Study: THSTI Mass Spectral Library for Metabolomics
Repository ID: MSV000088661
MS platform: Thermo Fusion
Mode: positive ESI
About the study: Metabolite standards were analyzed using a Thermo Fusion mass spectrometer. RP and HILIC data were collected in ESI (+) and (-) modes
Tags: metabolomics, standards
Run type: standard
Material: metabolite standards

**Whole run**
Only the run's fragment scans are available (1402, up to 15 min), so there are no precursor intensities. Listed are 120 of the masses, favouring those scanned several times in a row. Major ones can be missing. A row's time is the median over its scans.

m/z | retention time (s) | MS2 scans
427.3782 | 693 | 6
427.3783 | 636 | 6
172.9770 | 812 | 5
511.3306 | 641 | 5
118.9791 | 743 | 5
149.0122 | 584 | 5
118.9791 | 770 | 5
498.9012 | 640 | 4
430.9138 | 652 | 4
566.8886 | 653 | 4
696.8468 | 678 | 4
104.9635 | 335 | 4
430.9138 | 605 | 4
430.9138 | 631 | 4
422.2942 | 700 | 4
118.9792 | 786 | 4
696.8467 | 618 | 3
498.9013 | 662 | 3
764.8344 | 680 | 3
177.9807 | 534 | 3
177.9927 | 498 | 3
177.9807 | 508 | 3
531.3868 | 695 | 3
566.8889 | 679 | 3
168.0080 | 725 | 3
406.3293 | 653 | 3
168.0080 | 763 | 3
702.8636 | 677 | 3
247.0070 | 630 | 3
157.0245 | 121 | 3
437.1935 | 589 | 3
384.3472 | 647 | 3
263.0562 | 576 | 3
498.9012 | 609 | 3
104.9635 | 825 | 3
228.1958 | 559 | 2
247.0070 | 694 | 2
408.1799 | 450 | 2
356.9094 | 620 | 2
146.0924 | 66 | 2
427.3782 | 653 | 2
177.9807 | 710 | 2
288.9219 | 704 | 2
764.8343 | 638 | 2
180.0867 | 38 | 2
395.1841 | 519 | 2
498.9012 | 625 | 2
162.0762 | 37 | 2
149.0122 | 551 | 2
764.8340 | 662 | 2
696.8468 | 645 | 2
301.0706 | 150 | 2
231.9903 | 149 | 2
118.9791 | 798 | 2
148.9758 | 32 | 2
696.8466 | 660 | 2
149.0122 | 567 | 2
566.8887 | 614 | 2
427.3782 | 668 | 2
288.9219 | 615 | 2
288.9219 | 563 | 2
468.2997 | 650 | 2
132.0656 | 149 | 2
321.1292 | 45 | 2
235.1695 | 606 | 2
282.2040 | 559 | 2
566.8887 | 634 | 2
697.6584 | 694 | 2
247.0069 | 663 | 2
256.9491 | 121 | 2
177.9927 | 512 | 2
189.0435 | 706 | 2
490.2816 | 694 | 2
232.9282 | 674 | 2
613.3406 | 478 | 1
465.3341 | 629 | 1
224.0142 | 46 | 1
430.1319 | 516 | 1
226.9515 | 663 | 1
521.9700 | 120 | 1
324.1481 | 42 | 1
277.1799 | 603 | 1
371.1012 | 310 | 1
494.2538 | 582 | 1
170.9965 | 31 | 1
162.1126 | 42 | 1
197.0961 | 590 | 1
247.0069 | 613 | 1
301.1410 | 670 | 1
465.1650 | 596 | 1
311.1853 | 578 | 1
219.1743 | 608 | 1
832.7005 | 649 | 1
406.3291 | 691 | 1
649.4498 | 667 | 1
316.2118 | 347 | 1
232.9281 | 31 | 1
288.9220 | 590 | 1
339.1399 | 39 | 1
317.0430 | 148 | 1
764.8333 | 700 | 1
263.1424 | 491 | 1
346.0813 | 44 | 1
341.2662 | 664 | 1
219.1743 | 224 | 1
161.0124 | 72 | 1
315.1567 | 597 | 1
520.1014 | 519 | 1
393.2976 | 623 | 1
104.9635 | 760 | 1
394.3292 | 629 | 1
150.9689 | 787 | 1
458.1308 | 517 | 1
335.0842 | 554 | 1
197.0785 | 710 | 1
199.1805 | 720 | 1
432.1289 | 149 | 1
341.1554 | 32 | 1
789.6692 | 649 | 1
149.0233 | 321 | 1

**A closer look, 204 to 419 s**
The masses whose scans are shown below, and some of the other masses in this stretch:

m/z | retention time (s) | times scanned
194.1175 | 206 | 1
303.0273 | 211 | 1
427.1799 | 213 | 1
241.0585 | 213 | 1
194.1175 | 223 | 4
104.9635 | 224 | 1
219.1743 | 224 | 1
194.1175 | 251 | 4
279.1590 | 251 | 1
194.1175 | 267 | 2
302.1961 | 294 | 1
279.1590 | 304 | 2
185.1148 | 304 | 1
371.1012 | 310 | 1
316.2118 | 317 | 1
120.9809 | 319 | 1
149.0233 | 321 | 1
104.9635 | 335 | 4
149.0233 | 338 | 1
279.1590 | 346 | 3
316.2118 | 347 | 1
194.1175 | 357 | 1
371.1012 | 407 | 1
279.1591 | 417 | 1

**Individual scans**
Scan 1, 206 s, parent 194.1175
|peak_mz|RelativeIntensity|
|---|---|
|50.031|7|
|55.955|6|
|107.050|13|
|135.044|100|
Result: Ion formula C11H16NO2+; adduct and structure open. Confidence 1.00.
Peak formulas, by exact mass:
107.050 C7H7O+ loss of C4H9NO
135.044 C8H7O2+ loss of C3H9N

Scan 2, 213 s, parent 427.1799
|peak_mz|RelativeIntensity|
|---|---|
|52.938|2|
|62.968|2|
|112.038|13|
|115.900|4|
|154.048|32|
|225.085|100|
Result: Tentative composition C16H28N4NaO8+. Confidence 0.75.
Peak formulas, by exact mass:
112.038 C3H7NNaO2+
154.048 C5H9NNaO3+
225.085 C8H14N2NaO4+

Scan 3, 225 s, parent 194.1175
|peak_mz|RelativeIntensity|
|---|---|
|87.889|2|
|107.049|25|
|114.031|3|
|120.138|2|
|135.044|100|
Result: Ion formula C11H16NO2+; adduct and structure open. Confidence 0.99.
Peak formulas, by exact mass:
107.049 C7H7O+ loss of C4H9NO
135.044 C8H7O2+ loss of C3H9N

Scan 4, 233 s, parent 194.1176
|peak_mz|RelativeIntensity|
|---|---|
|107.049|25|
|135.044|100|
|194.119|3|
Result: Ion formula C11H16NO2+; adduct and structure open. Confidence 0.99.
Peak formulas, by exact mass:
107.049 C7H7O+ loss of C4H9NO
135.044 C8H7O2+ loss of C3H9N
194.119 C11H16NO2+ precursor

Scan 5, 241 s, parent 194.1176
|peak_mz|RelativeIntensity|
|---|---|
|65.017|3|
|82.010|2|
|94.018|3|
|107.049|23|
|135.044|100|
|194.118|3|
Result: Ion formula C11H16NO2+; adduct and structure open. Confidence 0.99.
Peak formulas, by exact mass:
107.049 C7H7O+ loss of C4H9NO
135.044 C8H7O2+ loss of C3H9N
194.118 C11H16NO2+ precursor

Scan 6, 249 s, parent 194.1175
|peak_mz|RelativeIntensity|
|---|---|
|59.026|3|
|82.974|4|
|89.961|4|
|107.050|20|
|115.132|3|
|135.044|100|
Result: Ion formula C11H16NO2+; adduct and structure open. Confidence 0.98.
Peak formulas, by exact mass:
107.050 C7H7O+ loss of C4H9NO
135.044 C8H7O2+ loss of C3H9N

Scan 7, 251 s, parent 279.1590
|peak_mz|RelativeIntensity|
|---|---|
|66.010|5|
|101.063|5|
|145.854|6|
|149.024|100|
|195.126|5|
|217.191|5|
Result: C16H23O4+; most likely C16H22O4 as [M+H]+. No structure assigned. Confidence 0.95. Class: Benzene and substituted derivatives.
Peak formulas, by exact mass:
149.024 C8H5O3+ loss of C8H18O

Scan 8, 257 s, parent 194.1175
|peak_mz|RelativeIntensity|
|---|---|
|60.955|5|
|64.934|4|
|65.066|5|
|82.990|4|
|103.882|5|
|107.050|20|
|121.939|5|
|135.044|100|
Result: Ion formula C11H16NO2+; adduct and structure open. Confidence 0.98.
Peak formulas, by exact mass:
107.050 C7H7O+ loss of C4H9NO
135.044 C8H7O2+ loss of C3H9N

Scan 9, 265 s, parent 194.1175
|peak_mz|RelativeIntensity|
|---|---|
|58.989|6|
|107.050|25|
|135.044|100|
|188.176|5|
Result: Ion formula C11H16NO2+; adduct and structure open. Confidence 1.00.
Peak formulas, by exact mass:
107.050 C7H7O+ loss of C4H9NO
135.044 C8H7O2+ loss of C3H9N

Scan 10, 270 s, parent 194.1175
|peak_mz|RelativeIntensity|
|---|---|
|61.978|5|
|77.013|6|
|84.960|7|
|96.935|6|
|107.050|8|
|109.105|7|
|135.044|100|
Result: Ion formula C11H16NO2+; adduct and structure open. Confidence 0.99.
Peak formulas, by exact mass:
107.050 C7H7O+ loss of C4H9NO
135.044 C8H7O2+ loss of C3H9N

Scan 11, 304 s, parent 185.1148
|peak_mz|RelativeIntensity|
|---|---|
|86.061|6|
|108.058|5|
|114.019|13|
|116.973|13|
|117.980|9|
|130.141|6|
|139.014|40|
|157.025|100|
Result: No confident match or formula.

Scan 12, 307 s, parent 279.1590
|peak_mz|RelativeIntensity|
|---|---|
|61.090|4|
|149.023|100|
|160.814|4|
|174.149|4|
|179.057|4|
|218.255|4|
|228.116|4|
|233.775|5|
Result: C16H23O4+; most likely C16H22O4 as [M+H]+. No structure assigned. Confidence 0.95. Class: Benzene and substituted derivatives.
Peak formulas, by exact mass:
149.023 C8H5O3+ loss of C8H18O
Possible structures for C16H22O4 [M+H]+ (probability):
Dibutyl phthalate, CCCCOC(=O)c1ccccc1C(=O)OCCCC 0.34
Diisobutyl phthalate, CC(C)COC(=O)c1ccccc1C(=O)OCC(C)C 0.07
Octyl hydrogen phthalate, CCCCCCCCOC(=O)c1ccccc1C(=O)O 0.06
not listed 0.53

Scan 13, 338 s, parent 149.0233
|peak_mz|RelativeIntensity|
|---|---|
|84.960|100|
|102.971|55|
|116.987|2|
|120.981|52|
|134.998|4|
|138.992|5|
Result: Ion formula C8H5O3+; adduct and structure open. Another ion of the same compound would help confirm this. Some main peaks are unassigned, so the spectrum may be mixed.

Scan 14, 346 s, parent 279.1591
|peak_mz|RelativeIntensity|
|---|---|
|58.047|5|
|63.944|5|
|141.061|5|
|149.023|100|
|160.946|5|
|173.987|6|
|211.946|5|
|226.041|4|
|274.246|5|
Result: C16H23O4+; most likely C16H22O4 as [M+H]+. No structure assigned. Confidence 0.94. Class: Benzene and substituted derivatives.
Peak formulas, by exact mass:
149.023 C8H5O3+ loss of C8H18O

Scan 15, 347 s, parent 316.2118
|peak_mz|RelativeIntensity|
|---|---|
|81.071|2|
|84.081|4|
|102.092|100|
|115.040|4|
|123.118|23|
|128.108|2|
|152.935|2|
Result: C16H30NO5+; most likely C16H29NO5 as [M+H]+. No structure assigned. Confidence 0.91. Class: Fatty Acyls.
Peak formulas, by exact mass:
84.081 C5H10N+
102.092 C5H12NO+
123.118 C9H15+ loss of C7H15NO5
Possible structures for C16H29NO5 [M+H]+ (probability):
COC(=O)CCC(=O)OCCN1C(C)(C)CC(O)CC1(C)C 0.11
CC1(C)CC(OC(=O)CCCC(=O)O)CC(C)(C)N1CCO (in silico) 0.03
COC(=O)CCC(=O)OC1CC(C)(C)N(CCO)C(C)(C)C1 (in silico) 0.03
not listed 0.83

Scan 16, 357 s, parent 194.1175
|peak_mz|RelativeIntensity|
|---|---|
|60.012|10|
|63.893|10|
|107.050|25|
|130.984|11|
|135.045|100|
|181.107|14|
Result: Ion formula C11H16NO2+; adduct and structure open. Confidence 0.97.
Peak formulas, by exact mass:
107.050 C7H7O+ loss of C4H9NO
135.045 C8H7O2+ loss of C3H9N

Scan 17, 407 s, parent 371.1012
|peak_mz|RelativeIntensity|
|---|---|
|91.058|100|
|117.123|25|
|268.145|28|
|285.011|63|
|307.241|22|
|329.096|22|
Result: Likely siloxane background ion. A better scan would help confirm this. Confidence 0.93.

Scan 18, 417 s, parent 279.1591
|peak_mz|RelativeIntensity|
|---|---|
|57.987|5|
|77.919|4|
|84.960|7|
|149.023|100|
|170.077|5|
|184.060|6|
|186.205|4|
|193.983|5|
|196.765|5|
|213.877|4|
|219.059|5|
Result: C16H23O4+; most likely C16H22O4 as [M+H]+. No structure assigned. Confidence 0.91. Class: Benzene and substituted derivatives.
Peak formulas, by exact mass:
149.023 C8H5O3+ loss of C8H18O

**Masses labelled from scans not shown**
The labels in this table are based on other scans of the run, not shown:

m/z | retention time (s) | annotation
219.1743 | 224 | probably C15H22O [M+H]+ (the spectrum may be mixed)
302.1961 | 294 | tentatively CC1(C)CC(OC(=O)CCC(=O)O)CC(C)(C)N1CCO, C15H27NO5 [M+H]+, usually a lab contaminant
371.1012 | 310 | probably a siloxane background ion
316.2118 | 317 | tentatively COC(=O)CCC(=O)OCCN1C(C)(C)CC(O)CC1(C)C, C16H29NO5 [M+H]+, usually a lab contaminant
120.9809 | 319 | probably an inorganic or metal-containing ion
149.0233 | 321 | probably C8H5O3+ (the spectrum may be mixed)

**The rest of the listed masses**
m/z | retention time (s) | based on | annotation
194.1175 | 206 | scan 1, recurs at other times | C11H16NO2+ (perhaps background, or a peak's tail)
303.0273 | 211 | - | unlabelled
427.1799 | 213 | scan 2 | tentatively C16H28N4NaO8+
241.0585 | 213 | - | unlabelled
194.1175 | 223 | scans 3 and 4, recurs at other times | C11H16NO2+ (perhaps background, or a peak's tail)
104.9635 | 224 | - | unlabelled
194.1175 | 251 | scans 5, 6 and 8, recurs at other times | C11H16NO2+ (perhaps background, or a peak's tail)
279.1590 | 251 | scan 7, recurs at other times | probably C16H22O4 [M+H]+ (perhaps background, or a peak's tail)
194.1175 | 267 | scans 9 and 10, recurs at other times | C11H16NO2+ (perhaps background, or a peak's tail)
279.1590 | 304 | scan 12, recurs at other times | probably C16H22O4 [M+H]+ (perhaps background, or a peak's tail)
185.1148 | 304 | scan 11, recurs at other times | unlabelled (perhaps background, or a peak's tail)
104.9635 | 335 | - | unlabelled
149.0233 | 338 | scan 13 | probably C8H5O3+ (the spectrum may be mixed)
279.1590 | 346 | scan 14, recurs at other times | probably C16H22O4 [M+H]+ (perhaps background, or a peak's tail)
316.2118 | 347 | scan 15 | probably C16H29NO5 [M+H]+
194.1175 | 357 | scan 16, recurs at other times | C11H16NO2+ (perhaps background, or a peak's tail)
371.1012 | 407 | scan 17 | probably a siloxane background ion
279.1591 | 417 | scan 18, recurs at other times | probably C16H22O4 [M+H]+ (perhaps background, or a peak's tail)